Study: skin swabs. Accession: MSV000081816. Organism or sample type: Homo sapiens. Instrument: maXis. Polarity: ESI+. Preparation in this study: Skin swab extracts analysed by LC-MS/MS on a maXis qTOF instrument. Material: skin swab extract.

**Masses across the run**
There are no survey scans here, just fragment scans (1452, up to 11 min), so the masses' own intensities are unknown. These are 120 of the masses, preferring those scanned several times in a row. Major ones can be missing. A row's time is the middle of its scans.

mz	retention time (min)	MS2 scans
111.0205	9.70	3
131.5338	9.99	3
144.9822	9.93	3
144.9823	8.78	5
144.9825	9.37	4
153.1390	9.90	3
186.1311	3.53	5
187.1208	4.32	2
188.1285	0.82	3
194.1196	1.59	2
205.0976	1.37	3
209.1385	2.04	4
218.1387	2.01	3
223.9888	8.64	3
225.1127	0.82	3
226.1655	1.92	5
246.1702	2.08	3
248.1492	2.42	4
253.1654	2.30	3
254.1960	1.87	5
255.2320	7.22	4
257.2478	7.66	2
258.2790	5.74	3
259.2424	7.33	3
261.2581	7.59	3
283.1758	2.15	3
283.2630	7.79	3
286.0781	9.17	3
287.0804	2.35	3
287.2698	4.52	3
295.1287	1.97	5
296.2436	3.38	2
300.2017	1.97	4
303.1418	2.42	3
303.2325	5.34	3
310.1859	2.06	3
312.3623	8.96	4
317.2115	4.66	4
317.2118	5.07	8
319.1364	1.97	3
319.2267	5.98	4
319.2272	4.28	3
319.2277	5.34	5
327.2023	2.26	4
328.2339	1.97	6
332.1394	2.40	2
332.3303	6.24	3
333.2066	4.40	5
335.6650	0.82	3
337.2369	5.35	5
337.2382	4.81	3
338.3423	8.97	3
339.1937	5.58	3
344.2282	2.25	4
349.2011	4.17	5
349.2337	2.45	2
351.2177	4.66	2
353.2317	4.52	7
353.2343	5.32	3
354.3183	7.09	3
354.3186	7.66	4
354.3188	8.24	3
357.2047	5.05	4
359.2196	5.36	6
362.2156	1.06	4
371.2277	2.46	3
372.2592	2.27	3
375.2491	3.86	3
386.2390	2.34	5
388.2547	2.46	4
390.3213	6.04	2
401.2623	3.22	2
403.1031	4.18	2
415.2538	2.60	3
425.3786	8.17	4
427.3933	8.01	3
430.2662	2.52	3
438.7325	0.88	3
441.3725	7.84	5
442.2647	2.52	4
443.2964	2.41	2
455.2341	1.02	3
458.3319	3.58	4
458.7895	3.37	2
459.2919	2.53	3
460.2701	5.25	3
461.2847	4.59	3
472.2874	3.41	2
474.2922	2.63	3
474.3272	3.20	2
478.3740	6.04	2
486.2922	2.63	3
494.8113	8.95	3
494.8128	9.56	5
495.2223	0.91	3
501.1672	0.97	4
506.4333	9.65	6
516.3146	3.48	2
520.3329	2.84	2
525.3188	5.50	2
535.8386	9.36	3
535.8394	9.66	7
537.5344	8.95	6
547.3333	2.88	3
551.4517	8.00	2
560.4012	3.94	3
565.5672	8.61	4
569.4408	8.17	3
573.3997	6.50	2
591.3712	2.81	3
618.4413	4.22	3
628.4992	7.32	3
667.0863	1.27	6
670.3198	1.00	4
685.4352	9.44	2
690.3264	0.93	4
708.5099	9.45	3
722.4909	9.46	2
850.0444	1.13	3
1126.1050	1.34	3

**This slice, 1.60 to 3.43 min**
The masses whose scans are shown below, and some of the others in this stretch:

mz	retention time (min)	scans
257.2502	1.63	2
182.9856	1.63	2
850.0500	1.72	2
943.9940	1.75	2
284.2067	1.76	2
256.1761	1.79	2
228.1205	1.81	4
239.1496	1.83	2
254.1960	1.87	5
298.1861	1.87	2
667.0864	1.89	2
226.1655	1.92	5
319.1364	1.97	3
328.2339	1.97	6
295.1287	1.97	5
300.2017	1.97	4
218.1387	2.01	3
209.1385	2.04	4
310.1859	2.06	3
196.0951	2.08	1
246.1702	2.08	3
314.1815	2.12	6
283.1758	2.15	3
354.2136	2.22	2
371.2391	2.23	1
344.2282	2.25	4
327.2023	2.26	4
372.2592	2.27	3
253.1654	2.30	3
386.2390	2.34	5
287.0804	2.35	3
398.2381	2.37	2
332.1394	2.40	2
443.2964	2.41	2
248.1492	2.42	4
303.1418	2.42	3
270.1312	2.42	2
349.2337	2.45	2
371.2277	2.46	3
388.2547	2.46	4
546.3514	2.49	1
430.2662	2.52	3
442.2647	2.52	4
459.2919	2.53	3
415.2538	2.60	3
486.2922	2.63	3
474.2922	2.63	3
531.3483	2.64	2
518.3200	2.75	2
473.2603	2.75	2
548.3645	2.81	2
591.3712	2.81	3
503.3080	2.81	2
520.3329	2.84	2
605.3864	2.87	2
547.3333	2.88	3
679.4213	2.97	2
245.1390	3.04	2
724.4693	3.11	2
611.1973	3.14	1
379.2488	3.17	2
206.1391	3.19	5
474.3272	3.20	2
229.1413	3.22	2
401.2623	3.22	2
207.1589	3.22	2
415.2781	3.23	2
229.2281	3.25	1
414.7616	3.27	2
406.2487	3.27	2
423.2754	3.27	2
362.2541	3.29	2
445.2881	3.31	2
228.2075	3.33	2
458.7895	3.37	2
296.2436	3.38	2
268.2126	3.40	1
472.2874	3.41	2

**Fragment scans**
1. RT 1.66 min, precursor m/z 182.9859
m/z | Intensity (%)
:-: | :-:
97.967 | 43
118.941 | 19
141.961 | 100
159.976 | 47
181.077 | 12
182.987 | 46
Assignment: Reads as inorganic or metal-containing ion. A better scan would help confirm this. Estimated probability 0.76.

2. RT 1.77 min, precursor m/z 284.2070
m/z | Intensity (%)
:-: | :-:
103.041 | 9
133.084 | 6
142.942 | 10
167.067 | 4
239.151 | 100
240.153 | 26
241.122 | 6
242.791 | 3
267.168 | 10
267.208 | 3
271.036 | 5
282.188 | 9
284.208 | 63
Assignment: C12H30NO6+; most likely C12H26O6 as [M+NH4]+. No structure assigned. A better scan would help confirm this. Estimated probability 0.84.
Chance of each structure for C12H26O6 [M+NH4]+: 3,6,9,12,15-Pentaoxaheptadecan-1-ol, CCOCCOCCOCCOCCOCCO, p=44%; none of these, p=56%
Annotated peaks: 284.208 = C12H30NO6+ precursor; 239.151 = C10H23O6+ (loss of C2H7N); 133.084 = C6H13O3+

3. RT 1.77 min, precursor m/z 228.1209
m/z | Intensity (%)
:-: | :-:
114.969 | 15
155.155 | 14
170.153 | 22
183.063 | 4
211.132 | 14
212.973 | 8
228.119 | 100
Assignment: Losses from the precursor: C2H7N to 183.063.

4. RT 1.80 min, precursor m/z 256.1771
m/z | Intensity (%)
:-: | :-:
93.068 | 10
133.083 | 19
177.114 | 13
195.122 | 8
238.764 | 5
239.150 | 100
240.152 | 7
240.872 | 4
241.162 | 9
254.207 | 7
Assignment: [M+NH4]+ of C10H22O6, probably pentaethylene glycol, OCCOCCOCCOCCOCCO. A better scan would help confirm this. Estimated probability 0.82.
Chance of each structure for C10H22O6 [M+NH4]+: pentaethylene glycol, OCCOCCOCCOCCOCCO, p=82%; none of these, p=18%
Annotated peaks: 239.150 = C10H23O6+ (loss of NH3); 195.122 = C8H19O5+ (piece *OCCOCCOCCOCCO); 177.114 = C8H17O4+ (piece *CCOCCOCCOCCO)

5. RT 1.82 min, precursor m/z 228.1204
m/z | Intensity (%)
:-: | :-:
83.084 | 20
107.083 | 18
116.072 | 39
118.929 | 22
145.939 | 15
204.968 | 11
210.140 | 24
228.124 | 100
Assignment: Tentative composition C11H18NO4+. A better scan would help confirm this.

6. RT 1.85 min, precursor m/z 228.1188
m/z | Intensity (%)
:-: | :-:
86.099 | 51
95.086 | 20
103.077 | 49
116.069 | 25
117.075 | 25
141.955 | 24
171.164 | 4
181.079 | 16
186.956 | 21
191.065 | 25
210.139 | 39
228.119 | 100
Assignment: Ion formula C9H19NNaO4+; adduct and structure open. Another ion of the same compound would help confirm this.

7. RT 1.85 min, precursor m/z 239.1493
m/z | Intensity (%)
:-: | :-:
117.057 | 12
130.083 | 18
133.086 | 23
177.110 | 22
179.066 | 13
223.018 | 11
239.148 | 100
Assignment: Appears at about the same time as scan 4, and together they fit one molecule, C10H22O6, as [M+NH4]+ there and [M+H]+ here. The ion is then C10H23O6+.

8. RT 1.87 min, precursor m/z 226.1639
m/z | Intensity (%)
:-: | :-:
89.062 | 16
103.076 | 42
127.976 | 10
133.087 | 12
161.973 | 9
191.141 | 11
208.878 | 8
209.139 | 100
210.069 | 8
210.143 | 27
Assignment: Tentative composition C9H24NO5+. Another ion of the same compound would help confirm this. Estimated probability 0.59.
Annotated peaks: 209.139 = C9H21O5+ (loss of NH3); 133.087 = C6H13O3+; 103.076 = C5H11O2+

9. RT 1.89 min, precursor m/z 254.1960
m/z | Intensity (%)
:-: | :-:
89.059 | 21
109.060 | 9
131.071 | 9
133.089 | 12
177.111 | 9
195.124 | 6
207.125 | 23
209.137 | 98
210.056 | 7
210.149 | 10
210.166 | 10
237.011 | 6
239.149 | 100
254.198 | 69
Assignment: Losses from the precursor: C2H7N to 209.137.

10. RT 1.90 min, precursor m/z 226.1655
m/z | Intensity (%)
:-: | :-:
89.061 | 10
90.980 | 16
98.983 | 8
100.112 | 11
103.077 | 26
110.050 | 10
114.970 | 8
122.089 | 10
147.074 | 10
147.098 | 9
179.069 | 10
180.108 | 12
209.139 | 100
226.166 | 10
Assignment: Losses from the precursor: NH3 to 209.139.

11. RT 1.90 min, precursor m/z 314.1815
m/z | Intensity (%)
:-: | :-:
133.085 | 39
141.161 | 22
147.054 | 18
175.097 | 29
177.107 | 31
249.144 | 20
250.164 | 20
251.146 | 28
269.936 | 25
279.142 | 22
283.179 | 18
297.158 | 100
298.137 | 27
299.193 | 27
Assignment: Tentative composition C12H28NO8+. A better scan would help confirm this.

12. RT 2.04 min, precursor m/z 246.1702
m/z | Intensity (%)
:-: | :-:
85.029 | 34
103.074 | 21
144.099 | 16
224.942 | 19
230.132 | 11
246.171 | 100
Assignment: Ion formula C12H24NO4+; adduct and structure open. Estimated probability 0.93.
Annotated peaks: 246.171 = C12H24NO4+ precursor; 103.074 = C5H11O2+ (loss of C7H13NO2); 85.029 = C4H5O2+ (loss of C8H19NO2)

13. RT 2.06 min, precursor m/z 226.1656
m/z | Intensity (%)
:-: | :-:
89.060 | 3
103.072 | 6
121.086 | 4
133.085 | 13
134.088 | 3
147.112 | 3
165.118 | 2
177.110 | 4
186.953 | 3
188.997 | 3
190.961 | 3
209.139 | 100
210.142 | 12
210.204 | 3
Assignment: Ion formula C9H24NO5+; adduct and structure open. Another ion of the same compound would help confirm this. Estimated probability 0.93.
Annotated peaks: 209.139 = C9H21O5+ (loss of NH3); 133.085 = C6H13O3+

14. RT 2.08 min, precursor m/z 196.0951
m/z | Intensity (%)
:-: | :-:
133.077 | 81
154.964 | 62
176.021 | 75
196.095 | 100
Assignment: Ion formula C8H15NNaO3+; adduct and structure open. Another ion of the same compound would help confirm this.

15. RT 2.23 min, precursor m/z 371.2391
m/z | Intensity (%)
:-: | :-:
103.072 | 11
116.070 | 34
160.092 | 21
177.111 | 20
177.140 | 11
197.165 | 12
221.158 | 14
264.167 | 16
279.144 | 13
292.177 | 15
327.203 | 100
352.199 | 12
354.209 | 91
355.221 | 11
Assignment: Tentative composition C15H35N2O8+. Another ion of the same compound would help confirm this. Estimated probability 0.57.
Annotated peaks: 354.209 = C15H32NO8+ (loss of NH3); 327.203 = C14H31O8+ (loss of CH4N2); 292.177 = C13H26NO6+; 279.144 = C12H23O7+; 197.165 = C11H21N2O+; 177.140 = C11H17N2+; 177.111 = C8H17O4+ (loss of C7H18N2O4); 116.070 = C5H10NO2+

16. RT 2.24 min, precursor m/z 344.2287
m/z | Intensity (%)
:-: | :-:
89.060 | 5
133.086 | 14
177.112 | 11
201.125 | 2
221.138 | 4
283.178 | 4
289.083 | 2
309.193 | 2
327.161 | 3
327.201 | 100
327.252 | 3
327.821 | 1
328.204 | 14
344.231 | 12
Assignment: [M+NH4]+ of C14H30O8: heptaethylene glycol, OCCOCCOCCOCCOCCOCCOCCO. Estimated probability 0.96.
Chance of each structure for C14H30O8 [M+NH4]+: heptaethylene glycol, OCCOCCOCCOCCOCCOCCOCCO, p=96%; none of these, p=4%
Annotated peaks: 344.231 = C14H34NO8+ precursor; 327.201 = C14H31O8+ (loss of NH3); 177.112 = C8H17O4+ (piece *CCOCCOCCOCCO); 133.086 = C6H13O3+ (piece *CCOCCOCCO); 89.060 = C4H9O2+ (piece *CCOCCO)

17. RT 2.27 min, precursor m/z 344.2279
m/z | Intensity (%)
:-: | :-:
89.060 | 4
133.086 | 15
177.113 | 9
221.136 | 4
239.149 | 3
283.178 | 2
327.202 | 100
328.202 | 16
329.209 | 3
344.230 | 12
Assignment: [M+NH4]+ of C14H30O8: heptaethylene glycol, OCCOCCOCCOCCOCCOCCOCCO. Estimated probability 0.97.
Chance of each structure for C14H30O8 [M+NH4]+: heptaethylene glycol, OCCOCCOCCOCCOCCOCCOCCO, p=97%; none of these, p=3%
Annotated peaks: 344.230 = C14H34NO8+ precursor; 327.202 = C14H31O8+ (loss of NH3); 177.113 = C8H17O4+ (piece *CCOCCOCCOCCO); 133.086 = C6H13O3+ (piece *CCOCCOCCO); 89.060 = C4H9O2+ (piece *CCOCCO)

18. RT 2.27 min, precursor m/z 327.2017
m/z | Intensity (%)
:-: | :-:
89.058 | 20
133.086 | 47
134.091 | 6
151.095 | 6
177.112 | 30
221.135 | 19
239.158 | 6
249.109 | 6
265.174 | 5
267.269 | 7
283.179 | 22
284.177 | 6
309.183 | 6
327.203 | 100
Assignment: Comes out with scan 16, and the two masses fit one molecule, C14H30O8, as [M+NH4]+ there and [M+H]+ here. [M+H]+ of C14H30O8, probably heptaethylene glycol, OCCOCCOCCOCCOCCOCCOCCO. Estimated probability 0.78. Likely class: Organooxygen compounds. A better scan would help confirm this.
Chance of each structure for C14H30O8 [M+H]+: heptaethylene glycol, OCCOCCOCCOCCOCCOCCOCCO, p=78%; COCCOCOCCOCCOCCOCOCCOC, p=5%; none of these, p=17%
Annotated peaks: 327.203 = C14H31O8+ precursor; 177.112 = C8H17O4+ (piece *CCOCCOCCOCCO); 151.095 = C6H15O4+ (piece *OCCOCCOCCO); 133.086 = C6H13O3+ (piece *CCOCCOCCO); 89.058 = C4H9O2+ (piece *CCOCCO)

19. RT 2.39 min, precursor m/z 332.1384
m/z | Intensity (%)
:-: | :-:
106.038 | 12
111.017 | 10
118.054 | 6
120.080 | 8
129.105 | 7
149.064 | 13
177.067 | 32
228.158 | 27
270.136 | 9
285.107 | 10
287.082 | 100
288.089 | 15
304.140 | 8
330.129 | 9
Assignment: Losses from the precursor: C2H7N to 287.082. Fragments with one fitting formula: 111.017 C4H3N2O2+.

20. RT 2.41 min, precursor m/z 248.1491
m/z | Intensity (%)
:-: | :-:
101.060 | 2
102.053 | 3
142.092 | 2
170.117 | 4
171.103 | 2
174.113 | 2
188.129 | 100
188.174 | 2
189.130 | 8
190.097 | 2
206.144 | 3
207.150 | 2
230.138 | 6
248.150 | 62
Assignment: C11H22NO5+; most likely C11H21NO5 as [M+H]+. No structure assigned. Estimated probability 0.96.
Chance of each structure for C11H21NO5 [M+H]+: 3-[(2,4-dihydroxy-3,3-dimethylbutanoyl)amino]propyl acetate, CC(=O)OCCCNC(=O)C(O)C(C)(C)CO, p=16%; CC(=O)OCC(C)(C)C(O)C(=O)NCCCO (in silico), p=4%; none of these, p=80%
Annotated peaks: 248.150 = C11H22NO5+ precursor; 230.138 = C11H20NO4+ (loss of H2O); 188.129 = C9H18NO3+ (loss of C2H4O2)

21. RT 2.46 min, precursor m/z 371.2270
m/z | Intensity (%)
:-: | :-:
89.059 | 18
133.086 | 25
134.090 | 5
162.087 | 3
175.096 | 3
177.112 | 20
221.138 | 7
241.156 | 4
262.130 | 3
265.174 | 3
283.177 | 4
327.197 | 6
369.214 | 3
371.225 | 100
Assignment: Ion formula C16H35O9+; adduct and structure open. Estimated probability 1.00.
Annotated peaks: 371.225 = C16H35O9+ precursor; 327.197 = C14H31O8+ (loss of C2H4O); 283.177 = C12H27O7+ (loss of C4H8O2); 221.138 = C10H21O5+ (loss of C6H14O4); 177.112 = C8H17O4+ (loss of C8H18O5); 175.096 = C8H15O4+; 133.086 = C6H13O3+; 89.059 = C4H9O2+

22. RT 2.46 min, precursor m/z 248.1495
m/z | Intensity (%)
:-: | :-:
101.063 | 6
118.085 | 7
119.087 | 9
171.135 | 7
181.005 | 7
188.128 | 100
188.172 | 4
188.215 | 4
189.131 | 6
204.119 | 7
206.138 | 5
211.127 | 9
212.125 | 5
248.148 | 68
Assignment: C11H22NO5+; most likely C11H21NO5 as [M+H]+. No structure assigned. Estimated probability 0.91.
Chance of each structure for C11H21NO5 [M+H]+: 3-[(2,4-dihydroxy-3,3-dimethylbutanoyl)amino]propyl acetate, CC(=O)OCCCNC(=O)C(O)C(C)(C)CO, p=16%; CC(=O)OCC(C)(C)C(O)C(=O)NCCCO (in silico), p=4%; none of these, p=80%
Annotated peaks: 248.148 = C11H22NO5+ precursor; 212.125 = C11H18NO3+ (loss of 2 H2O); 206.138 = C9H20NO4+ (loss of C2H2O); 188.128 = C9H18NO3+ (loss of C2H4O2); 119.087 = C9H11+; 118.085 = C5H12NO2+ (loss of C6H10O3)

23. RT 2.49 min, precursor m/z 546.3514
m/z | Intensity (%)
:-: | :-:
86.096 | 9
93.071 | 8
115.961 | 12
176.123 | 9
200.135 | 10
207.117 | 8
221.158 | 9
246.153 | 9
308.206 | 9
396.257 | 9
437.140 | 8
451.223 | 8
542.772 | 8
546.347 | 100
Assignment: Fragments with one fitting formula: 93.071 C7H9+, 86.096 C5H12N+.

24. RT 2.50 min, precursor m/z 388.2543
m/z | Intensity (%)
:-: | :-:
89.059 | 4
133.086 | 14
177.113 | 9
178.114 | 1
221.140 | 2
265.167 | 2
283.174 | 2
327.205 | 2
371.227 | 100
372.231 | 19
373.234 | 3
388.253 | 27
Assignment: [M+NH4]+ of C16H34O9, probably Octaethylene glycol, OCCOCCOCCOCCOCCOCCOCCOCCO. Estimated probability 0.89. Likely class: Organooxygen compounds.
Chance of each structure for C16H34O9 [M+NH4]+: Octaethylene glycol, OCCOCCOCCOCCOCCOCCOCCOCCO, p=89%; none of these, p=11%
Annotated peaks: 388.253 = C16H38NO9+ precursor; 371.227 = C16H35O9+ (loss of NH3); 177.113 = C8H17O4+ (piece *CCOCCOCCOCCO); 133.086 = C6H13O3+ (piece *CCOCCOCCO); 89.059 = C4H9O2+ (piece *CCOCCO)

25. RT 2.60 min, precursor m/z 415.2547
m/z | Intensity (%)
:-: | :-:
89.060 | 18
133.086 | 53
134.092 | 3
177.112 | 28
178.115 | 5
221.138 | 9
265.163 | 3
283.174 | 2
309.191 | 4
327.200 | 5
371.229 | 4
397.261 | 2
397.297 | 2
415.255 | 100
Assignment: Level 3: C18H38O10 | [M+H]+ | Nonaethylene glycol or isomer | OCCOCCOCCOCCOCCOCCOCCOCCOCCO.
Annotated peaks: 415.255 = C18H39O10+ precursor; 371.229 = C16H35O9+ (loss of C2H4O); 327.200 = C14H31O8+ (loss of C4H8O2); 309.191 = C14H29O7+ (loss of C4H10O3); 283.174 = C12H27O7+ (loss of C6H12O3); 265.163 = C12H25O6+ (loss of C6H14O4); 221.138 = C10H21O5+ (loss of C8H18O5); 177.112 = C8H17O4+; 133.086 = C6H13O3+; 89.060 = C4H9O2+

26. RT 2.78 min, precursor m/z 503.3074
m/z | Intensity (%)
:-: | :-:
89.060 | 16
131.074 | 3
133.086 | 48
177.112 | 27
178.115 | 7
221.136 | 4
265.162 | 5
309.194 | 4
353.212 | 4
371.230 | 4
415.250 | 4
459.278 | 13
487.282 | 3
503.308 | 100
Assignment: Ion formula C22H47O12+; adduct and structure open. Estimated probability 0.99.
Annotated peaks: 503.308 = C22H47O12+ precursor; 459.278 = C20H43O11+ (loss of C2H4O); 415.250 = C18H39O10+ (loss of C4H8O2); 371.230 = C16H35O9+ (loss of C6H12O3); 265.162 = C12H25O6+; 221.136 = C10H21O5+; 177.112 = C8H17O4+; 133.086 = C6H13O3+; 89.060 = C4H9O2+

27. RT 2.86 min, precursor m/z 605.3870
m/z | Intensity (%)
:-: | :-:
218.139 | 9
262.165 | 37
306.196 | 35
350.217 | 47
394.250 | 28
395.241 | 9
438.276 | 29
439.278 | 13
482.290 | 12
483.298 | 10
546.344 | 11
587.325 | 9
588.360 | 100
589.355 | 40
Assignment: Ion formula C26H57N2O13+; adduct and structure open. Another ion of the same compound would help confirm this. Estimated probability 0.94.
Annotated peaks: 589.355 = C25H53N2O13+ (loss of CH4); 588.360 = C26H54NO13+ (loss of NH3); 546.344 = C24H52NO12+ (loss of C2H5NO); 262.165 = C12H24NO5+; 218.139 = C10H20NO4+

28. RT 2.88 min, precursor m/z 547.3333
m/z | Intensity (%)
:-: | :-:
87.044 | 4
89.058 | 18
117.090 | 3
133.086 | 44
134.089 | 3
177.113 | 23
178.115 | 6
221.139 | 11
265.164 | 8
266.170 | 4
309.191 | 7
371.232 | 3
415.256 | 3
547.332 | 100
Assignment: Ion formula C24H51O13+; adduct and structure open. Estimated probability 0.99.
Annotated peaks: 547.332 = C24H51O13+ precursor; 415.256 = C18H39O10+ (loss of C6H12O3); 309.191 = C14H29O7+; 265.164 = C12H25O6+; 221.139 = C10H21O5+; 177.113 = C8H17O4+; 133.086 = C6H13O3+; 117.090 = C6H13O2+; 89.058 = C4H9O2+; 87.044 = C4H7O2+

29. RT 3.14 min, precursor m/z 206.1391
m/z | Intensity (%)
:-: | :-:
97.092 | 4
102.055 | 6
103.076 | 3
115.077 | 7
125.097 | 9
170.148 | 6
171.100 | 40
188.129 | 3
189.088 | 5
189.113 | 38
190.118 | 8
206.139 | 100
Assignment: Ion formula C9H20NO4+; adduct and structure open. Estimated probability 1.00.
Annotated peaks: 206.139 = C9H20NO4+ precursor; 189.113 = C9H17O4+ (loss of NH3); 188.129 = C9H18NO3+ (loss of H2O); 171.100 = C9H15O3+ (loss of H2O + NH3); 125.097 = C8H13O+; 103.076 = C5H11O2+ (loss of C4H9NO2)

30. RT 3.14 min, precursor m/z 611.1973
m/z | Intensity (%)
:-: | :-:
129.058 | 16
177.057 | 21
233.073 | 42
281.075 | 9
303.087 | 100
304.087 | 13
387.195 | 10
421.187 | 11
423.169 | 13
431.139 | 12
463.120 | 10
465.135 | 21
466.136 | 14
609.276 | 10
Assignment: [M+H]+ of C28H34O15; a weak lead is Hesperidin, COc1ccc(C2CC(=O)c3c(O)cc(OC4OC(COC5OC(C)C(O)C(O)C5O)C(O)C(O)C4O)cc3O2)cc1O or something close to it. Estimated probability 0.55.
Chance of each structure for C28H34O15 [M+H]+: Hesperidin, COc1ccc(C2CC(=O)c3c(O)cc(OC4OC(COC5OC(C)C(O)C(O)C5O)C(O)C(O)C4O)cc3O2)cc1O, p=25%; Neohesperidin, COc1ccc(C2CC(=O)c3c(O)cc(OC4OC(CO)C(O)C(O)C4OC4OC(C)C(O)C(O)C4O)cc3O2)cc1O, p=6%; COc1cc(O)cc(C2CC(=O)c3c(O)cc(OC4OC(CO)C(O)C(O)C4OC4OC(C)C(O)C(O)C4O)cc3O2)c1, p=5%; Clematin, COc1cc(C2CC(=O)c3c(O)cc(OC4OC(COC5OC(C)C(O)C(O)C5O)C(O)C(O)C4O)cc3O2)ccc1O, p=4%; COc1ccc(C=CC(=O)c2c(O)cc(OC3OC(CO)C(O)C(O)C3OC3OC(C)C(O)C(O)C3O)cc2O)cc1O, p=4%; none of these, p=56%
Annotated peaks: 465.135 = C22H25O11+ (loss of C6H10O4); 463.120 = C22H23O11+ (loss of C6H12O4); 431.139 = C15H27O14+ (loss of C13H8O); 387.195 = C26H27O3+; 303.087 = C16H15O6+

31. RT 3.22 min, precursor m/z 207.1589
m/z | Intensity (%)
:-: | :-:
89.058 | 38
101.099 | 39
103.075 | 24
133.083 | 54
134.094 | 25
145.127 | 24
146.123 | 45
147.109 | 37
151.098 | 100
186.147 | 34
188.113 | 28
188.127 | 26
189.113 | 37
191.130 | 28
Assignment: Tentative composition C10H23O4+.

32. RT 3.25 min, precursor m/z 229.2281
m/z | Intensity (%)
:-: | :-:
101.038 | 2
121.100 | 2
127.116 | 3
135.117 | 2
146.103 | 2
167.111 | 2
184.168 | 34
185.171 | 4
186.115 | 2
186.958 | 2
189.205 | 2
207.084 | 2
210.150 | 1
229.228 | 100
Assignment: Candidate ion formulas, none certain: C13H29N2O+, score 0.10.

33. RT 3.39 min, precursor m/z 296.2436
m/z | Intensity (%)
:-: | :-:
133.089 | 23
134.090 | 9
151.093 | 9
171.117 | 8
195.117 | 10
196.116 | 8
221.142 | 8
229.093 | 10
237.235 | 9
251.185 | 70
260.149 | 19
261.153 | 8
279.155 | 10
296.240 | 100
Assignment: Losses from the precursor: C2H7N to 251.185.

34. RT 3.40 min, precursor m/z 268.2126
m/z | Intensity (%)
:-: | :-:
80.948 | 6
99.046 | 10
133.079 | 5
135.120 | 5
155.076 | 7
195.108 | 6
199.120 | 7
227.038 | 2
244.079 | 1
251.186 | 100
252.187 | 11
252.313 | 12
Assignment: Tentative composition C12H30NO5+. Another ion of the same compound would help confirm this. Estimated probability 0.79.
Annotated peaks: 251.186 = C12H27O5+ (loss of NH3)

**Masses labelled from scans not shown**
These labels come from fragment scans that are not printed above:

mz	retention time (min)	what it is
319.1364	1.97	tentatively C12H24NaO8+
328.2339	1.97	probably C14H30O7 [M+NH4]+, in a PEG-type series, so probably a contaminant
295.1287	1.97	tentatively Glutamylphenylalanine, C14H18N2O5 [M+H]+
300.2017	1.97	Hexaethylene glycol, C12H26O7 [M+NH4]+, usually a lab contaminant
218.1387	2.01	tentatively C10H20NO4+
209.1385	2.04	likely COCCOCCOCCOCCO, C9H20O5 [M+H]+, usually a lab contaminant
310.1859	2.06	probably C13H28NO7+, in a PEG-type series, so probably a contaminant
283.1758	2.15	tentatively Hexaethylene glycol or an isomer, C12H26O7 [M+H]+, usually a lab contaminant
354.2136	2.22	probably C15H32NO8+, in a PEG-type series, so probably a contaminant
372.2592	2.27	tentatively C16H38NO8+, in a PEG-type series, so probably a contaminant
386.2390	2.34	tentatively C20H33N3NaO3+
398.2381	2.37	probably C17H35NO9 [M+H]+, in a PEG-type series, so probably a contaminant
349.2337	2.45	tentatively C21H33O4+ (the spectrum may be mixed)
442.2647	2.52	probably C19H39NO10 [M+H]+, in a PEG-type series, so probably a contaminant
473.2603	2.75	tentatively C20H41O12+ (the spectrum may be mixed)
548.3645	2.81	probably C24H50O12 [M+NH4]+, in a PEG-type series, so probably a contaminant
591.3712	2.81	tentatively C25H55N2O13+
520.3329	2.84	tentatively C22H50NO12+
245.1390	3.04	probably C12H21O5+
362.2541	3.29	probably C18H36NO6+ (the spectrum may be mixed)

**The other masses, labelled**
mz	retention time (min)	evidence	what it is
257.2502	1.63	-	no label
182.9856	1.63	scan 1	probably an inorganic or metal-containing ion
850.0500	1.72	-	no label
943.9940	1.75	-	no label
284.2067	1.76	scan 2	probably C12H26O6 [M+NH4]+, in a PEG-type series, so probably a contaminant
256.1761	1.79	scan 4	likely pentaethylene glycol, C10H22O6 [M+NH4]+, usually a lab contaminant
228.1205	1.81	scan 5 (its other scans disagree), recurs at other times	tentatively C11H18NO4+ (perhaps background, or a peak's tail)
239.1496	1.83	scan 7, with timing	probably [M+H]+ of the molecule that gives 256.1761 (likely pentaethylene glycol), usually a lab contaminant
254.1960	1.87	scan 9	no label
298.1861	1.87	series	probably a PEG-type polymer or detergent, one of a series with steps of C2H4O
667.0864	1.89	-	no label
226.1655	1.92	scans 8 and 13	tentatively C9H24NO5+
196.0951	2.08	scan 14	probably C8H15NNaO3+
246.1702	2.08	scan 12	C12H24NO4+
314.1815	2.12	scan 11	tentatively C12H28NO8+
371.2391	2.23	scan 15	tentatively C15H35N2O8+
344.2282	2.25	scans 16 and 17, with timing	probably [M+NH4]+ of the molecule that gives 327.2023 (likely heptaethylene glycol), usually a lab contaminant
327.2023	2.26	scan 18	likely heptaethylene glycol, C14H30O8 [M+H]+, usually a lab contaminant
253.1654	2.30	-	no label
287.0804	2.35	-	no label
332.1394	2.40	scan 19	no label
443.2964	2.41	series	probably a PEG-type polymer or detergent, one of a series with steps of C2H4O
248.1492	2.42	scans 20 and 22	probably C11H21NO5 [M+H]+
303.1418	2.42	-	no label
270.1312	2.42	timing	probably [M+Na]+ of the molecule that gives 248.1492 (C11H21NO5)
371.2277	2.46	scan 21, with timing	probably [M+H]+ of the molecule that gives 388.2547 (likely Octaethylene glycol), usually a lab contaminant
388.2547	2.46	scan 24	likely Octaethylene glycol, C16H34O9 [M+NH4]+, usually a lab contaminant
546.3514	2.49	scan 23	no label
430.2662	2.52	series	probably a PEG-type polymer or detergent, one of a series with steps of C2H4O
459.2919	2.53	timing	probably [M+NH4]+ of the molecule that gives 442.2647 (C19H39NO10), in a PEG-type series, so probably a contaminant
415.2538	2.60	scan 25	tentatively Nonaethylene glycol or an isomer, C18H38O10 [M+H]+, usually a lab contaminant
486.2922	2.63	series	probably a PEG-type polymer or detergent, one of a series with steps of C2H4O
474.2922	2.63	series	probably a PEG-type polymer or detergent, one of a series with steps of C2H4O
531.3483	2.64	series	probably a PEG-type polymer or detergent, one of a series with steps of C2H4O
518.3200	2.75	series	probably a PEG-type polymer or detergent, one of a series with steps of C2H4O
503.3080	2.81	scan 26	C22H47O12+
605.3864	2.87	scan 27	probably C26H57N2O13+
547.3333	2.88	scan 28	C24H51O13+
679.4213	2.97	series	probably a PEG-type polymer or detergent, one of a series with steps of C2H4O
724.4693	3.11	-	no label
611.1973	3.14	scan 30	tentatively Hesperidin or an isomer, C28H34O15 [M+H]+
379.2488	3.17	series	probably a PEG-type polymer or detergent, one of a series with steps of C2H4O
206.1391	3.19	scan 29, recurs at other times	C9H20NO4+ (perhaps background, or a peak's tail)
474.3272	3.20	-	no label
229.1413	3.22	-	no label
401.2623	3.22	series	probably a PEG-type polymer or detergent, one of a series with steps of C2H4O
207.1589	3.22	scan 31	tentatively C10H23O4+
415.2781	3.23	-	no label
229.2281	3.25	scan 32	no label
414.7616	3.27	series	probably a PEG-type polymer or detergent, one of a series with steps of C2H4O
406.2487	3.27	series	probably a PEG-type polymer or detergent, one of a series with steps of C2H4O
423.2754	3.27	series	probably a PEG-type polymer or detergent, one of a series with steps of C2H4O
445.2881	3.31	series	probably a PEG-type polymer or detergent, one of a series with steps of C2H4O
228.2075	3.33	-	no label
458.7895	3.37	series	probably a PEG-type polymer or detergent, one of a series with steps of C2H4O
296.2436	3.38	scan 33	no label
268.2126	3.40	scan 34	tentatively C12H30NO5+
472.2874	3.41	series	probably a PEG-type polymer or detergent, one of a series with steps of C2H4O

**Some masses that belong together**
- At 1.79 min, 2 masses probably come from one molecule, likely pentaethylene glycol (C10H22O6), usually a lab contaminant: 256.1761 [M+NH4]+ and 239.1496 [M+H]+.
- At 2.26 min, 2 masses probably come from one molecule, likely heptaethylene glycol (C14H30O8), usually a lab contaminant: 327.2023 [M+H]+ and 344.2282 [M+NH4]+.
- At 2.42 min, 2 masses probably come from one molecule, C11H21NO5: 248.1492 [M+H]+ and 270.1312 [M+Na]+.
- At 2.46 min, 2 masses probably come from one molecule, likely Octaethylene glycol (C16H34O9), usually a lab contaminant: 388.2547 [M+NH4]+ and 371.2277 [M+H]+.
- At 2.52 min, 2 masses probably come from one molecule, C19H39NO10, in a PEG-type series, so probably a contaminant: 442.2647 [M+H]+ and 459.2919 [M+NH4]+.